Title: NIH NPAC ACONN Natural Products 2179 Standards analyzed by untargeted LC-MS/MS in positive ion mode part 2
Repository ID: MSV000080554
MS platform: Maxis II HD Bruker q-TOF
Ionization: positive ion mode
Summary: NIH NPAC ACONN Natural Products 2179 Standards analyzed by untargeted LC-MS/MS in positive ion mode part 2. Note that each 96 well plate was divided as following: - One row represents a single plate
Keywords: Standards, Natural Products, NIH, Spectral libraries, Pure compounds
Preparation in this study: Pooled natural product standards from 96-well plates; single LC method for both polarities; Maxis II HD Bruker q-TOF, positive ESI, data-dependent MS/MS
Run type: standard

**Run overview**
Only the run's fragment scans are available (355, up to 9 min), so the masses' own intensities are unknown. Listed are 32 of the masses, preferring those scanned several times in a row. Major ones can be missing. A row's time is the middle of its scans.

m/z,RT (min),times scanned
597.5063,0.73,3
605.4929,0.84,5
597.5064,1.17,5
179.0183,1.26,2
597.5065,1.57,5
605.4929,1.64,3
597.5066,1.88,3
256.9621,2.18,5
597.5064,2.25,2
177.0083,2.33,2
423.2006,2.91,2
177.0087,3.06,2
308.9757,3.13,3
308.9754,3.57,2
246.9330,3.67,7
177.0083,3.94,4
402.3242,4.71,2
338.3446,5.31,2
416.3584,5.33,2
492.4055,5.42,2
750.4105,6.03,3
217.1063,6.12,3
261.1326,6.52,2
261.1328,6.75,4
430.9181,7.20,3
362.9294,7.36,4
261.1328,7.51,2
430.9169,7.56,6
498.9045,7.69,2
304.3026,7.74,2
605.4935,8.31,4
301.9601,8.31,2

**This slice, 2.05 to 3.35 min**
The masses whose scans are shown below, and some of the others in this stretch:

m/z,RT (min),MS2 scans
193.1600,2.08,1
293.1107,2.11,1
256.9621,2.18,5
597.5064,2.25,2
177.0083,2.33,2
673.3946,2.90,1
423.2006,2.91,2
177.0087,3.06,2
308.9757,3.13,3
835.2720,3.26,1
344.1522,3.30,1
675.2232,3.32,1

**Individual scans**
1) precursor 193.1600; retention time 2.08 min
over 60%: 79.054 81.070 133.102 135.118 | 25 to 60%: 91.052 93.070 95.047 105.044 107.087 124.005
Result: Ion formula C13H21O+; adduct and structure open. Confidence 0.97.

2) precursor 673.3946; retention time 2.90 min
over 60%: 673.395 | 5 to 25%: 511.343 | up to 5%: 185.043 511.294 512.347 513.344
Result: Likely formula C36H58O10 ([M+Na]+, ion C36H58NaO10+). Confidence 0.97. Likely class: Prenol lipids.
Candidates for C36H58O10 [M+Na]+, with the chance of each:
  Pedunculoside, CC1CCC2(C(=O)OC3OC(CO)C(O)C(O)C3O)CCC3(C)C(=CCC4C5(C)CCC(O)C(C)(CO)C5CCC43C)C2C1(C)O: 0.07
  CC1C(CO)CCC2(C(=O)OC3OC(CO)C(O)C(O)C3O)CCC3(C)C(=CCC4C5(C)CC(O)C(O)C(C)(C)C5CCC43C)C12: 0.04
  Rosamultin, CC1CCC2(C(=O)OC3OC(CO)C(O)C(O)C3O)CCC3(C)C(=CCC4C5(C)CC(O)C(O)C(C)(C)C5CCC43C)C2C1(C)O: 0.03
  not listed: 0.86

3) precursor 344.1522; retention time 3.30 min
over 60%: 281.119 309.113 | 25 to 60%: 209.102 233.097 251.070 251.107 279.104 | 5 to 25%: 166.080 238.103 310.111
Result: Ion formula C19H22NO5+; adduct and structure open. Confidence 0.98. Likely class: 2-arylbenzofuran flavonoids.

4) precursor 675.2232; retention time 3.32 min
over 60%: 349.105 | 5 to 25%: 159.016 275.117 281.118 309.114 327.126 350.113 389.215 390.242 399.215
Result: [2M+Na]+ of C19H18O5: Cc1c(-c2ccc3c(c2)OCO3)oc2ccc(C(O)C(C)O)cc12. Confidence 0.93. Likely class: 2-arylbenzofuran flavonoids. This ion alone may not settle the call.

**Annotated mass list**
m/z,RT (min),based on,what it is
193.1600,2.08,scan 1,C13H21O+
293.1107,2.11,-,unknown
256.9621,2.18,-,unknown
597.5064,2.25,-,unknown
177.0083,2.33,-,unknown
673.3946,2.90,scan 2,probably C36H58O10 [M+Na]+
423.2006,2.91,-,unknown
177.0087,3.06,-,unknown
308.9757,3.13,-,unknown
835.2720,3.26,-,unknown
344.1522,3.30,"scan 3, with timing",probably [M+NH4]+ of the molecule that gives 675.2232 (likely Cc1c(-c2ccc3c(c2)OCO3)oc2ccc(C(O)C(C)O)cc12)
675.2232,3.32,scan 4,"likely Cc1c(-c2ccc3c(c2)OCO3)oc2ccc(C(O)C(C)O)cc12, C19H18O5 [2M+Na]+"

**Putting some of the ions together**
- At 3.32 min, 2 masses probably come from one molecule, likely Cc1c(-c2ccc3c(c2)OCO3)oc2ccc(C(O)C(C)O)cc12 (C19H18O5): 675.2232 [2M+Na]+ and 344.1522 [M+NH4]+.